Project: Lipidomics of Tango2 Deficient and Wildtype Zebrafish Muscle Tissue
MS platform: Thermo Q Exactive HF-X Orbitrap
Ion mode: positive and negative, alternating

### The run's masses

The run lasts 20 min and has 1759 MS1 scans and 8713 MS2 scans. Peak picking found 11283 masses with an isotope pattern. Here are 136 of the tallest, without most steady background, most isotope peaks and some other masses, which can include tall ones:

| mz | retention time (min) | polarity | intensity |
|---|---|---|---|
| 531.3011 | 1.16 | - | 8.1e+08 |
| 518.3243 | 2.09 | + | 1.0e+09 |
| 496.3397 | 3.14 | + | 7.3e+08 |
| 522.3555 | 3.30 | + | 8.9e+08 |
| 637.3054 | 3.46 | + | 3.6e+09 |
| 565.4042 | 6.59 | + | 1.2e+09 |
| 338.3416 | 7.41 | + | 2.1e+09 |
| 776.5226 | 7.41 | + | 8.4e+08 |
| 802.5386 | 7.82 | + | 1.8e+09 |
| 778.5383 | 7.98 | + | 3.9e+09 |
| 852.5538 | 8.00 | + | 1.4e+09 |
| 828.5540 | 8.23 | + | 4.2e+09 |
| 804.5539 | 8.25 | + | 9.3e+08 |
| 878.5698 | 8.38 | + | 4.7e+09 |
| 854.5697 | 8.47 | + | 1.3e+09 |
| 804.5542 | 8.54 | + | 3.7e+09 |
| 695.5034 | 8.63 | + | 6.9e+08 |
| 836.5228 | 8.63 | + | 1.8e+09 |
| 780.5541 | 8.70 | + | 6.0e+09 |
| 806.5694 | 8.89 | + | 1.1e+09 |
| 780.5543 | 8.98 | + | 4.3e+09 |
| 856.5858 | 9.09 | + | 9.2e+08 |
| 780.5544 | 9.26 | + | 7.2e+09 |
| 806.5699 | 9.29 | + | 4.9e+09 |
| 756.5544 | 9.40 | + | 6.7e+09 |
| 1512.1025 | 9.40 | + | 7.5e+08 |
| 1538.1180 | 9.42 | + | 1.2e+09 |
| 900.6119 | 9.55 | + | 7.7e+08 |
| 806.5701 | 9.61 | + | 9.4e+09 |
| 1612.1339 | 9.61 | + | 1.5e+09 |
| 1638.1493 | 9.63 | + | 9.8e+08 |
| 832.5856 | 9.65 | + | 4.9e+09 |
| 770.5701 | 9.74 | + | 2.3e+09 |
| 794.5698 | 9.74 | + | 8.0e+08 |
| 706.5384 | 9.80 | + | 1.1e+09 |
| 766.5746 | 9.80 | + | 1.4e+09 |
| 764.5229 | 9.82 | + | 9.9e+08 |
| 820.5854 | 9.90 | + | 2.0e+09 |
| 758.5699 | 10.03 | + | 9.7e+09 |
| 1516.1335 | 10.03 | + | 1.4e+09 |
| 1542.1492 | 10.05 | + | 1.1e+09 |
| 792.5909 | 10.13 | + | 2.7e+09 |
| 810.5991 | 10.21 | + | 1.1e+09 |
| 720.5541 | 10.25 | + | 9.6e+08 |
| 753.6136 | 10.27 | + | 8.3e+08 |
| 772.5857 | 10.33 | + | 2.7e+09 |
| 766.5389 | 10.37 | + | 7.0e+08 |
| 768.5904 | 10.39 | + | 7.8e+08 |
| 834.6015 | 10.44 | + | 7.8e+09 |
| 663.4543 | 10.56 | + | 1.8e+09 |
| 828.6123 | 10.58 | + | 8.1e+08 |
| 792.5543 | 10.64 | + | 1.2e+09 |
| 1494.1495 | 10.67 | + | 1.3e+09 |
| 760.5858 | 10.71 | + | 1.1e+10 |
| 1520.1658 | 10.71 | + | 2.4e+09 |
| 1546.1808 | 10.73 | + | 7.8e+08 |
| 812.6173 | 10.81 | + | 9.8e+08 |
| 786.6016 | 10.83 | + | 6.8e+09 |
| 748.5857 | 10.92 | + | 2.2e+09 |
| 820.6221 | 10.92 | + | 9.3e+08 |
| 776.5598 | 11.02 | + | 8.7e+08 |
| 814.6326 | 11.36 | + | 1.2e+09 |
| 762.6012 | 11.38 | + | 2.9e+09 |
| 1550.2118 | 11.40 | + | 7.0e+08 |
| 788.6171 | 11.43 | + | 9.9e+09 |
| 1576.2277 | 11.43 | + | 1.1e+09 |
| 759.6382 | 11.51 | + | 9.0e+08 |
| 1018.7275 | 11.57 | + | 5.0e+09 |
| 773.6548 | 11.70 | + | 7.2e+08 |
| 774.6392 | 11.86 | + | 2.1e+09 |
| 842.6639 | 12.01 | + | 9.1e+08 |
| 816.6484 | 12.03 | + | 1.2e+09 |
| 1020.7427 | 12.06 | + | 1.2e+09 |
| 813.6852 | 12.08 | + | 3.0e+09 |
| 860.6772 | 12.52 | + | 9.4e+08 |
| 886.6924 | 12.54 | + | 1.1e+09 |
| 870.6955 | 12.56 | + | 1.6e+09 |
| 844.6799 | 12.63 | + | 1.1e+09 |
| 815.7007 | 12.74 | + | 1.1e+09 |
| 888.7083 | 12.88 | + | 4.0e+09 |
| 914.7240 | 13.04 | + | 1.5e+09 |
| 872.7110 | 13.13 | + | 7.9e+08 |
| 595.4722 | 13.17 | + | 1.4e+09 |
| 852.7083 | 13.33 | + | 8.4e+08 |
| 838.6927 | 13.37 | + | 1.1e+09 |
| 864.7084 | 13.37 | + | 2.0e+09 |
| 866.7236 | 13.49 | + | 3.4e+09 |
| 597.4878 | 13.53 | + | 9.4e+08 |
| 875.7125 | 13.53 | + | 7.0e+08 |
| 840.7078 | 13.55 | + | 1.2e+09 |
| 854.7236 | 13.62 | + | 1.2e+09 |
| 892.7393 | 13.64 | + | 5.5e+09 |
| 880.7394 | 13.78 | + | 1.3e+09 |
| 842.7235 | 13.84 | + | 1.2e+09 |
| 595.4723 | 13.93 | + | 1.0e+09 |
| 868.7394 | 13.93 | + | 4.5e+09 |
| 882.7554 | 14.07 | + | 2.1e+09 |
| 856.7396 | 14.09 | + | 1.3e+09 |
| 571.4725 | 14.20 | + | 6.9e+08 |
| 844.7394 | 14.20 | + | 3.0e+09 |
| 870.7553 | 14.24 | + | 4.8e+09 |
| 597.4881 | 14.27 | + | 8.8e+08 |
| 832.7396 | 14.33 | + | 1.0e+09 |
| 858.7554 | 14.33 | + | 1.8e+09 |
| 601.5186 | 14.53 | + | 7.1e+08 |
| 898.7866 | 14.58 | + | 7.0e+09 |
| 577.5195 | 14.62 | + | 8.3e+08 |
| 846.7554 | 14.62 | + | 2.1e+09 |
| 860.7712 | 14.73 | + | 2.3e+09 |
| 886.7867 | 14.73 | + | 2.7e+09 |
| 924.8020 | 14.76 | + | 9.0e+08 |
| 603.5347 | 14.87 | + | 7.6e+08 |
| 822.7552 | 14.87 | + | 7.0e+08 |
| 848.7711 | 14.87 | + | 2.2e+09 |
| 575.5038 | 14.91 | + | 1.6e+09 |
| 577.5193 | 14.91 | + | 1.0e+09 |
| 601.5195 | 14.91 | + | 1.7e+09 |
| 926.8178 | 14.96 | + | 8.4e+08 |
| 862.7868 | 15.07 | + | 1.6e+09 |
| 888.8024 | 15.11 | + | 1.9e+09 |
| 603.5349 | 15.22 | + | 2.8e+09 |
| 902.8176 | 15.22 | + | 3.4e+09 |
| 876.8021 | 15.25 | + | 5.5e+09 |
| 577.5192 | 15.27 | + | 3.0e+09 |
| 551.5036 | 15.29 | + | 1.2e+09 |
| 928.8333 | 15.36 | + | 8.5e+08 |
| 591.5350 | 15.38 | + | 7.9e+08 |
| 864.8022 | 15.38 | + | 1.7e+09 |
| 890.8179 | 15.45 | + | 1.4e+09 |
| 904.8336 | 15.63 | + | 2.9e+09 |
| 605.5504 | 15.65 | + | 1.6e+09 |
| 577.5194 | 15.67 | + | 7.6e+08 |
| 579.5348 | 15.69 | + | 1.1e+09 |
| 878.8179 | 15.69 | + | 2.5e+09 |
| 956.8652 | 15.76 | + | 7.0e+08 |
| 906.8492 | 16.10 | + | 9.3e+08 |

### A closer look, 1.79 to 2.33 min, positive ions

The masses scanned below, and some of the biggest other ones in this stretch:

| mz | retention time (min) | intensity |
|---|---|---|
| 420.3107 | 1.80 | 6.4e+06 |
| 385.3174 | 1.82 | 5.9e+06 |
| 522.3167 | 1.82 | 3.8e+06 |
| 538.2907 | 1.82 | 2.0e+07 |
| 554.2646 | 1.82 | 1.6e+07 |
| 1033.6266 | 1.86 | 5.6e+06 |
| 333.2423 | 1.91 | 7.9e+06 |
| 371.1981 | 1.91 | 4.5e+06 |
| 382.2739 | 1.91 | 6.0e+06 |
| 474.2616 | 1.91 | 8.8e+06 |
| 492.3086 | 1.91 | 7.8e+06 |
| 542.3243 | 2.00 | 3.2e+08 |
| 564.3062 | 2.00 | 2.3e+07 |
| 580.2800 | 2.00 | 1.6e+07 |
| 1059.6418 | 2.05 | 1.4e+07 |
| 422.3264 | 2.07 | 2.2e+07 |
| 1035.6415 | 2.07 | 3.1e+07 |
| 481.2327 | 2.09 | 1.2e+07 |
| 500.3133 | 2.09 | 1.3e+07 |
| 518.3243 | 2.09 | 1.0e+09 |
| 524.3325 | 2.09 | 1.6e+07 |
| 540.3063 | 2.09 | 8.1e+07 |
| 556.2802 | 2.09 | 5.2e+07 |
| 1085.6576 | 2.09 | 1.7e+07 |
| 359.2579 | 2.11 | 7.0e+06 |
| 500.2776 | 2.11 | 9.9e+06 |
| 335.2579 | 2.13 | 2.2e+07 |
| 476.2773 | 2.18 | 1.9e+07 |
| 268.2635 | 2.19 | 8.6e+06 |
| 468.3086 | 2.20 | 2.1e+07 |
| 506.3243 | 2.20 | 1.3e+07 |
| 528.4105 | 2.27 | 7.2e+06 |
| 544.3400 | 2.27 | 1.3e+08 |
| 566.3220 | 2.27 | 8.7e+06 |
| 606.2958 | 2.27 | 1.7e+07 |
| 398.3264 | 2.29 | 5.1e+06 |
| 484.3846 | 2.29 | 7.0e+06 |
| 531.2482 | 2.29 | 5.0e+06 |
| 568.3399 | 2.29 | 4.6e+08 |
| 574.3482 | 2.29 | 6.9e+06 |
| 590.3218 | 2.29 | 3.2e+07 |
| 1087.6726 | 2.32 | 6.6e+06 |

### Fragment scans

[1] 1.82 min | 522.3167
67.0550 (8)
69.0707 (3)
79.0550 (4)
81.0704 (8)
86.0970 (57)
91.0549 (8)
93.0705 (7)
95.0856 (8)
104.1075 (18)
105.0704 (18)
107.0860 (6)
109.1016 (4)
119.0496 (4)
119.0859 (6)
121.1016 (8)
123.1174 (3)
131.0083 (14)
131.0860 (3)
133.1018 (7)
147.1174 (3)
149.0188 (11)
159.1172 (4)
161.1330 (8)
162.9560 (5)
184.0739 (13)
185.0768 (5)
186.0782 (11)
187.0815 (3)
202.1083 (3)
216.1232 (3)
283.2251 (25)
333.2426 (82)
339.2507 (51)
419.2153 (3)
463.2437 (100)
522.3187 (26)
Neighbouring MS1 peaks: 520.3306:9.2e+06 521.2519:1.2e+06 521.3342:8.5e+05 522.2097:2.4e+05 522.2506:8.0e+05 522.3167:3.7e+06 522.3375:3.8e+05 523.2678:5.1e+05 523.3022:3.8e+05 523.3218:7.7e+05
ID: Losses from the precursor: C3H9N to 463.2437. Low-mass fragments fit 161.1330 C12H17+, 133.1018 C10H13+, 121.1016 C9H13+, 119.0859 C9H11+, 107.0860 C8H11+, 105.0704 C8H9+, 104.1075 C5H14NO+, 95.0856 C7H11+, 93.0705 C7H9+, 91.0549 C7H7+, 86.0970 C5H12N+, 81.0704 C6H9+, 67.0550 C5H7+.

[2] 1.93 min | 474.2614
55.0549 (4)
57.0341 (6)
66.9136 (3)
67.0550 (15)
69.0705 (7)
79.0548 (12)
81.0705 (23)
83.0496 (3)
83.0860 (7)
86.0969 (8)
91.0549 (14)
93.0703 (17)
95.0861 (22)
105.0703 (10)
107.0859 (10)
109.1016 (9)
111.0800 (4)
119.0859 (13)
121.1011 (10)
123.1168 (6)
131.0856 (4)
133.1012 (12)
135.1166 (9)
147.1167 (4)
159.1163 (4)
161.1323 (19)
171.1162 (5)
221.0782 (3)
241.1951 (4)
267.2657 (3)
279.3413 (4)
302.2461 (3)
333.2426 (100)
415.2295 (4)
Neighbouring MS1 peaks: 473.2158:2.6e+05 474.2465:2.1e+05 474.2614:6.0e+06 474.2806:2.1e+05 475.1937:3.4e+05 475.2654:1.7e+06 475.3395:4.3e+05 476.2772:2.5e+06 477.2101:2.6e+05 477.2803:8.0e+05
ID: lysophosphatidylethanolamine; LPE 18:4; C23H40NO7P; [M+H]+.
Assigned peaks:
333.2426: C21H33O3+
161.1323: C12H17+
147.1167: C11H15+
135.1166: C10H15+
133.1012: C10H13+
131.0856: C10H11+
123.1168: C9H15+
121.1011: C9H13+
119.0859: C9H11+
111.0800: C7H11O+
109.1016: C8H13+
107.0859: C8H11+
105.0703: C8H9+
95.0861: C7H11+
93.0703: C7H9+
91.0549: C7H7+
83.0860: C6H11+
81.0705: C6H9+
79.0548: C6H7+
69.0705: C5H9+
67.0550: C5H7+
57.0341: C3H5O+
55.0549: C4H7+

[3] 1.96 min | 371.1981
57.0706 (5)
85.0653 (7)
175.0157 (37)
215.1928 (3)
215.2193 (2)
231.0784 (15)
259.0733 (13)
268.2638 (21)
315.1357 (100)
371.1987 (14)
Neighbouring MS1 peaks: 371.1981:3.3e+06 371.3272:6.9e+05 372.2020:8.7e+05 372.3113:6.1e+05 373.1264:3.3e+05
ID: Ion formula C21H32KO3+; adduct and structure open. Another ion of the same compound would help confirm this.
Assigned peaks:
371.1987: precursor
315.1357: C17H24KO3+ (C4H8 lost)
259.0733: C13H16KO3+
231.0784: C12H16KO2+
175.0157: C8H8KO2+
85.0653: C5H9O+
57.0706: C4H9+

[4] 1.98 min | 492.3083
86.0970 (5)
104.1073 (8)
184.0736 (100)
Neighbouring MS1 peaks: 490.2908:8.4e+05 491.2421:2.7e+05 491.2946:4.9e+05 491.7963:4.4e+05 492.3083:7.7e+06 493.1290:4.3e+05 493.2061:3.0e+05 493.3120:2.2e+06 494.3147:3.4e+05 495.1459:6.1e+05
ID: [M+H]+ of LPC 16:2, C24H46NO7P (rule-based lipid annotation). The chain is known only by its carbons and double bonds.
Assigned peaks:
184.0736: C5H15NO4P+
104.1073: C5H14NO+
86.0970: C5H12N+

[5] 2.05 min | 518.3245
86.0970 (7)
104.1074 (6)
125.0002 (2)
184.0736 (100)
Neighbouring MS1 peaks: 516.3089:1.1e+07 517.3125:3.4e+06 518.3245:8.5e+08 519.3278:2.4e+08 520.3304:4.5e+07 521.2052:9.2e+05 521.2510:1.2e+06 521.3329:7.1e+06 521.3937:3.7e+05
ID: [M+H]+ of LPC 18:3, C26H48NO7P (rule-based lipid annotation).
Assigned peaks:
184.0736: C5H15NO4P+
104.1074: C5H14NO+
86.0970: C5H12N+

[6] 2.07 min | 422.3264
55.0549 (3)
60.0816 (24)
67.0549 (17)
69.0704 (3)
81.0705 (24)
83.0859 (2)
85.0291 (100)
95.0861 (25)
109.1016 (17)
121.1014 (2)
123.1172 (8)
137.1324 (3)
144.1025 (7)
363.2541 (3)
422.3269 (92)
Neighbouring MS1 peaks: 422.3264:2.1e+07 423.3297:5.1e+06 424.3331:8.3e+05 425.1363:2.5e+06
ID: CAR 18:3, C25H43NO4, [M+H]+; acylcarnitine by its class-specific fragments. The chain is known only by its carbons and double bonds.
Assigned peaks:
422.3269: precursor
144.1025: C7H14NO2+
123.1172: C9H15+
109.1016: C8H13+
95.0861: C7H11+
85.0291: C4H5O2+
81.0705: C6H9+
67.0549: C5H7+
60.0816: C3H10N+

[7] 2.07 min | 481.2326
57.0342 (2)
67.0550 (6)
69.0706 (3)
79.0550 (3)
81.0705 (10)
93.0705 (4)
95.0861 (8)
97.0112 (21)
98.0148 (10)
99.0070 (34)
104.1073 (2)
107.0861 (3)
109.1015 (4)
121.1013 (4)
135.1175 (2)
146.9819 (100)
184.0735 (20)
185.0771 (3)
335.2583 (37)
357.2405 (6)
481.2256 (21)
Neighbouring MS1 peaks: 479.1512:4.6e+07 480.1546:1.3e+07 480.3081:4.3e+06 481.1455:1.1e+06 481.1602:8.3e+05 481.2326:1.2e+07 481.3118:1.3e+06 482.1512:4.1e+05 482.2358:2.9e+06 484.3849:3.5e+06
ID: Ion formula C23H39NaO7P+; adduct and structure open. Another ion of the same compound would help confirm this.
Assigned peaks:
357.2405: C21H34NaO3+
146.9819: C2H5NaO4P+
109.1015: C8H13+
95.0861: C7H11+
81.0705: C6H9+
67.0550: C5H7+

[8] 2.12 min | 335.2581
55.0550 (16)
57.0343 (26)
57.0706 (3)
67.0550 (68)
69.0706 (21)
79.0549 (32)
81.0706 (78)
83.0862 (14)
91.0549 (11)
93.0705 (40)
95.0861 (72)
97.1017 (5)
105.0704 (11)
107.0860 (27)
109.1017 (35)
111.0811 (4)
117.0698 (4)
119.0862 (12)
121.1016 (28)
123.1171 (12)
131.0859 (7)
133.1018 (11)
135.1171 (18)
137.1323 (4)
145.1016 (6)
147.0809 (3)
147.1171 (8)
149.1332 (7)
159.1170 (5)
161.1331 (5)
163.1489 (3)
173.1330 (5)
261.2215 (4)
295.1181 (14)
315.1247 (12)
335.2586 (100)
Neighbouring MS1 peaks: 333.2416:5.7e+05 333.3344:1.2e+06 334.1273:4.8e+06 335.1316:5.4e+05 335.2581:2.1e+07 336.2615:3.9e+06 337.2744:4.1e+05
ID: Ion formula C21H35O3+; adduct and structure open. Possibly formed in the source.
Assigned peaks:
335.2586: precursor
261.2215: C18H29O+ (C3H6O2 lost)
173.1330: C13H17+
163.1489: C12H19+
161.1331: C12H17+
159.1170: C12H15+
149.1332: C11H17+
147.1171: C11H15+
145.1016: C11H13+
137.1323: C10H17+
135.1171: C10H15+
133.1018: C10H13+
131.0859: C10H11+
123.1171: C9H15+
121.1016: C9H13+
119.0862: C9H11+
117.0698: C9H9+
111.0811: C7H11O+
109.1017: C8H13+
107.0860: C8H11+
105.0704: C8H9+
97.1017: C7H13+
95.0861: C7H11+
93.0705: C7H9+
91.0549: C7H7+
83.0862: C6H11+
81.0706: C6H9+
79.0549: C6H7+
69.0706: C5H9+
67.0550: C5H7+
57.0706: C4H9+
57.0343: C3H5O+
55.0550: C4H7+

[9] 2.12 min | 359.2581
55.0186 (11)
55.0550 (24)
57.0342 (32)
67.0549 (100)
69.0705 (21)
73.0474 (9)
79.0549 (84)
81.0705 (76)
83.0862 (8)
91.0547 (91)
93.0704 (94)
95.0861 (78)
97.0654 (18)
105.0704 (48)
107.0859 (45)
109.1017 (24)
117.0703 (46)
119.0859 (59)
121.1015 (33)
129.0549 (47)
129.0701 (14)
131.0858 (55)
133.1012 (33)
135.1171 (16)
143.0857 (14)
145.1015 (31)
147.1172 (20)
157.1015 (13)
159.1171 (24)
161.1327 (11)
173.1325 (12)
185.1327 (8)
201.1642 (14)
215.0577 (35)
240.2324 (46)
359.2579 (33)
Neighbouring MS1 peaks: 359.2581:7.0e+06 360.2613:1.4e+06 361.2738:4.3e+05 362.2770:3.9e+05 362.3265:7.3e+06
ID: Ion formula C23H35O3+; adduct and structure open.
Assigned peaks:
359.2579: precursor
201.1642: C15H21+
185.1327: C14H17+
173.1325: C13H17+
161.1327: C12H17+
159.1171: C12H15+
157.1015: C12H13+
147.1172: C11H15+
145.1015: C11H13+
143.0857: C11H11+
135.1171: C10H15+
133.1012: C10H13+
131.0858: C10H11+
129.0701: C10H9+
129.0549: C6H9O3+
121.1015: C9H13+
119.0859: C9H11+
117.0703: C9H9+
109.1017: C8H13+
107.0859: C8H11+
105.0704: C8H9+
97.0654: C6H9O+
95.0861: C7H11+
93.0704: C7H9+
91.0547: C7H7+
83.0862: C6H11+
81.0705: C6H9+
79.0549: C6H7+
69.0705: C5H9+
67.0549: C5H7+
57.0342: C3H5O+
55.0550: C4H7+
55.0186: C3H3O+

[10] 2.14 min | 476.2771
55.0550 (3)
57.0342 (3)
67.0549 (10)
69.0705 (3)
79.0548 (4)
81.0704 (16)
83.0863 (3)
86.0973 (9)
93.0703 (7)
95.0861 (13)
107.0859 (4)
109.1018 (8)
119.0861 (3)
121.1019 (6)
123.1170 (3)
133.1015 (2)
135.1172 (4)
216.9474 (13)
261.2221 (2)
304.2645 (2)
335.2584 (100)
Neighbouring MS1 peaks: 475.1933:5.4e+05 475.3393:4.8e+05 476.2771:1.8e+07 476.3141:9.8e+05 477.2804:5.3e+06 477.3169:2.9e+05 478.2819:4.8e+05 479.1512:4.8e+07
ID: [M+H]+ of LPE 18:3, C23H42NO7P (rule-based lipid annotation).
Assigned peaks:
335.2584: C21H35O3+
121.1019: C9H13+
109.1018: C8H13+
95.0861: C7H11+
93.0703: C7H9+
81.0704: C6H9+
67.0549: C5H7+

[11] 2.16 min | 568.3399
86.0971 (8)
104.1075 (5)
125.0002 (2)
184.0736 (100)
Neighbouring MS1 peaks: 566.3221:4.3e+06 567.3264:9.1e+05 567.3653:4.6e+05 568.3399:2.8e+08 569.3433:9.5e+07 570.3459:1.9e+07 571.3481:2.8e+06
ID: [M+H]+ of LPC 22:6, C30H50NO7P (rule-based lipid annotation). Double-bond position and branching are not determined.
Assigned peaks:
184.0736: C5H15NO4P+
104.1075: C5H14NO+
86.0971: C5H12N+

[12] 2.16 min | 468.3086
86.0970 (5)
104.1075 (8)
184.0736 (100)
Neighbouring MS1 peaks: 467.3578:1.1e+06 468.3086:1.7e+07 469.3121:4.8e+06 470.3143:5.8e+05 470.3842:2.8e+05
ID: Level 3: LPC 14:0 | C22H46NO7P | [M+H]+.
Assigned peaks:
184.0736: C5H15NO4P+
104.1075: C5H14NO+
86.0970: C5H12N+

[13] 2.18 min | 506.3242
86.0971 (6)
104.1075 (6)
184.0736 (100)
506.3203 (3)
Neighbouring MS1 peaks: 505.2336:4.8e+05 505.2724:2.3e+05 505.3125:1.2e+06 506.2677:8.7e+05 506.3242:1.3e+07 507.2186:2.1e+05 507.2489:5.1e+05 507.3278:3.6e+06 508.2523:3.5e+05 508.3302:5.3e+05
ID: lysophosphatidylcholine; LPC 17:2; C25H48NO7P; [M+H]+. The chain is known only by its carbons and double bonds.
Assigned peaks:
506.3203: precursor
184.0736: C5H15NO4P+
104.1075: C5H14NO+
86.0971: C5H12N+

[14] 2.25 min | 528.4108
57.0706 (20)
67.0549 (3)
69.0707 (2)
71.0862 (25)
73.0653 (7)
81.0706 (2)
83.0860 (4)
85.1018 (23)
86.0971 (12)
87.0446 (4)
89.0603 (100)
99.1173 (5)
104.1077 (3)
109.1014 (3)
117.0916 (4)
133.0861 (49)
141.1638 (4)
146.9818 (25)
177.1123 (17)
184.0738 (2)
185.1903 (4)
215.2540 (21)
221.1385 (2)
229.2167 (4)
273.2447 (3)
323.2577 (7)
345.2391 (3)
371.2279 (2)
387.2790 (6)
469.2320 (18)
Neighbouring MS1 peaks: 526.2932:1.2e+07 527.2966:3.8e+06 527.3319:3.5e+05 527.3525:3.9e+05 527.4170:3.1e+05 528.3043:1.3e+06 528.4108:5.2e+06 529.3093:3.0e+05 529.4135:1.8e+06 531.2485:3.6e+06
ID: [M+NH4]+ of C26H54O9; a weak lead is CCCCCCCCCCOCCOCCOCCOCCOCCOCCOCCOCCO or something close to it.
Assigned peaks:
185.1903: C12H25O+
177.1123: C8H17O4+
133.0861: C6H13O3+
99.1173: C7H15+
89.0603: C4H9O2+
85.1018: C6H13+
73.0653: C4H9O+
71.0862: C5H11+
57.0706: C4H9+

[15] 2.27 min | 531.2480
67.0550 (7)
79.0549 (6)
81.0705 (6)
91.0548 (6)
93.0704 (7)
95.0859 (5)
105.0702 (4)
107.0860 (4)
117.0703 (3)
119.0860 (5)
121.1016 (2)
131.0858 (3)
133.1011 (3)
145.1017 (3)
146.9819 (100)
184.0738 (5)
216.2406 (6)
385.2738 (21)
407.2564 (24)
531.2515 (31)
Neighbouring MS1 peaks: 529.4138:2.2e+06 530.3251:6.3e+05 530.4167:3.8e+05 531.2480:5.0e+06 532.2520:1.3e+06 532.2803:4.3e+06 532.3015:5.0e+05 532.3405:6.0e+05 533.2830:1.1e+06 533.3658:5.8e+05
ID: Low-mass fragments fit 93.0704 C7H9+, 91.0548 C7H7+, 81.0705 C6H9+, 79.0549 C6H7+, 67.0550 C5H7+. Formula candidates: C27H41NaO7P+, score 0.08.

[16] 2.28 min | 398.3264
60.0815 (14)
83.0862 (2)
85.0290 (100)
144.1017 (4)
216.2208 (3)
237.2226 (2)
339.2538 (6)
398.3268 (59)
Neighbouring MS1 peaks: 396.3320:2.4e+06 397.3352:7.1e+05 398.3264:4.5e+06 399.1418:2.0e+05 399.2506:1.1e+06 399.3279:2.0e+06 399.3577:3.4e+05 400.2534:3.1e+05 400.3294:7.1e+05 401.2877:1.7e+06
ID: Ion formula C23H44NO4+; adduct and structure open.
Assigned peaks:
398.3268: precursor
339.2538: C20H35O4+ (C3H9N lost)
85.0290: C4H5O2+
60.0815: C3H10N+

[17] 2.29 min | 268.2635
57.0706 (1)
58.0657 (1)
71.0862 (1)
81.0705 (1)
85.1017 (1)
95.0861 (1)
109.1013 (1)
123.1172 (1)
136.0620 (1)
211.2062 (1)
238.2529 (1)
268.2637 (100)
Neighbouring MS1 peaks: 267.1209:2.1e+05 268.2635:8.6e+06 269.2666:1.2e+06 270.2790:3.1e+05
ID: Ion formula C17H34NO+; adduct and structure open.
Assigned peaks:
268.2637: precursor
211.2062: C14H27O+ (C3H7N lost)
123.1172: C9H15+
109.1013: C8H13+
95.0861: C7H11+
85.1017: C6H13+
81.0705: C6H9+
71.0862: C5H11+
58.0657: C3H8N+
57.0706: C4H9+

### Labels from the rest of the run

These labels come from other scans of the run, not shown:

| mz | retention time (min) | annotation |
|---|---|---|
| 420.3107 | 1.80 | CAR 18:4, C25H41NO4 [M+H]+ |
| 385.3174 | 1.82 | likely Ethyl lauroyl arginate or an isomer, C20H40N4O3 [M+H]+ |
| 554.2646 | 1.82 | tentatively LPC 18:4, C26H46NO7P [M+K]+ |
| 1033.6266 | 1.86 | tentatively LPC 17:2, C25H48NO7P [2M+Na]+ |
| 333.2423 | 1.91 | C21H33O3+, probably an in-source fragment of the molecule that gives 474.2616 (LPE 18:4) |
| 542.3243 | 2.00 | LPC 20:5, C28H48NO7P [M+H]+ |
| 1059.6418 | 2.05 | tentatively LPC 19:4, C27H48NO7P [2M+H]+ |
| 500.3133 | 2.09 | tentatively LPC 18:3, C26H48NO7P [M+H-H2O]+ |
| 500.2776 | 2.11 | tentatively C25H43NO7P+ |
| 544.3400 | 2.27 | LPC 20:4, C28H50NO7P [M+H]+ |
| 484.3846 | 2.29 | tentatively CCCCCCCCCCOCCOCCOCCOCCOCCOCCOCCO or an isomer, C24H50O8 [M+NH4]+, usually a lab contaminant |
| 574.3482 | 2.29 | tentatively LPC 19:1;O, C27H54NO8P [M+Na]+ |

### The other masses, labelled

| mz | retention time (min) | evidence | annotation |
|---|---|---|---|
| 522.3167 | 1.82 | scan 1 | unknown |
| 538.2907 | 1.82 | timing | probably [M+Na]+ of the molecule that gives 554.2646 (tentatively LPC 18:4) |
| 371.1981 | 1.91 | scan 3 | probably C21H32KO3+ |
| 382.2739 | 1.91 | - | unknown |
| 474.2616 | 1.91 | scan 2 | LPE 18:4, C23H40NO7P [M+H]+ |
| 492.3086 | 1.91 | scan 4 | LPC 16:2, C24H46NO7P [M+H]+ |
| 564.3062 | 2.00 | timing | probably [M+Na]+ of the molecule that gives 542.3243 (LPC 20:5) |
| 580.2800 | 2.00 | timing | probably [M+K]+ of the molecule that gives 542.3243 (LPC 20:5) |
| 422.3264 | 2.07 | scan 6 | CAR 18:3, C25H43NO4 [M+H]+ |
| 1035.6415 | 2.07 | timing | probably [2M+H]+ of the molecule that gives 518.3243 (LPC 18:3) |
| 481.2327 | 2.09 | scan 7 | probably C23H39NaO7P+ |
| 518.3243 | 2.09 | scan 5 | LPC 18:3, C26H48NO7P [M+H]+ |
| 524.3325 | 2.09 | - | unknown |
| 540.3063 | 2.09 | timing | probably [M+Na]+ of the molecule that gives 518.3243 (LPC 18:3) |
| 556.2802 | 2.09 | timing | probably [M+K]+ of the molecule that gives 518.3243 (LPC 18:3) |
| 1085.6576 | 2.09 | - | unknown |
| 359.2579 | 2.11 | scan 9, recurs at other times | C23H35O3+ (perhaps background, or a peak's tail) |
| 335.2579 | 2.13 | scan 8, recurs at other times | C21H35O3+ (perhaps background, or a peak's tail) |
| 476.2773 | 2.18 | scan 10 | LPE 18:3, C23H42NO7P [M+H]+ |
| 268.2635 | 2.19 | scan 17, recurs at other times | C17H34NO+ (perhaps background, or a peak's tail) |
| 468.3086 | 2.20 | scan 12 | LPC 14:0, C22H46NO7P [M+H]+ |
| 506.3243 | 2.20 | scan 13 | LPC 17:2, C25H48NO7P [M+H]+ |
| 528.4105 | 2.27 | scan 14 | tentatively CCCCCCCCCCOCCOCCOCCOCCOCCOCCOCCOCCO or an isomer, C26H54O9 [M+NH4]+, usually a lab contaminant |
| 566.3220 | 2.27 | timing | probably [M+Na]+ of the molecule that gives 544.3400 (LPC 20:4) |
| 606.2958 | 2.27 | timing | probably [M+K]+ of the molecule that gives 568.3399 (LPC 22:6) |
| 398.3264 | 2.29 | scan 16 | C23H44NO4+ |
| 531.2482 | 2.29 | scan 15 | unknown |
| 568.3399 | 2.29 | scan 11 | LPC 22:6, C30H50NO7P [M+H]+ |
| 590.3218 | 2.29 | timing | probably [M+Na]+ of the molecule that gives 568.3399 (LPC 22:6) |
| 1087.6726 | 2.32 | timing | probably [2M+H]+ of the molecule that gives 544.3400 (LPC 20:4) |

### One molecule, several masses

- At 1.82 min, 2 masses probably come from one molecule, tentatively LPC 18:4 (C26H46NO7P): 554.2646 [M+K]+ and 538.2907 [M+Na]+.
- At 1.91 min, 2 masses probably come from one molecule, LPE 18:4 (C23H40NO7P): 474.2616 [M+H]+ and 333.2423 fragment.
- At 2.00 min, 3 masses probably come from one molecule, LPC 20:5 (C28H48NO7P): 542.3243 [M+H]+, 564.3062 [M+Na]+ and 580.2800 [M+K]+.
- At 2.09 min, 4 masses probably come from one molecule, LPC 18:3 (C26H48NO7P): 518.3243 [M+H]+, 540.3063 [M+Na]+, 556.2802 [M+K]+ and 1035.6415 [2M+H]+.
- At 2.27 min, 3 masses probably come from one molecule, LPC 20:4 (C28H50NO7P): 544.3400 [M+H]+, 566.3220 [M+Na]+ and 1087.6726 [2M+H]+.
- At 2.29 min, 3 masses probably come from one molecule, LPC 22:6 (C30H50NO7P): 568.3399 [M+H]+, 590.3218 [M+Na]+ and 606.2958 [M+K]+.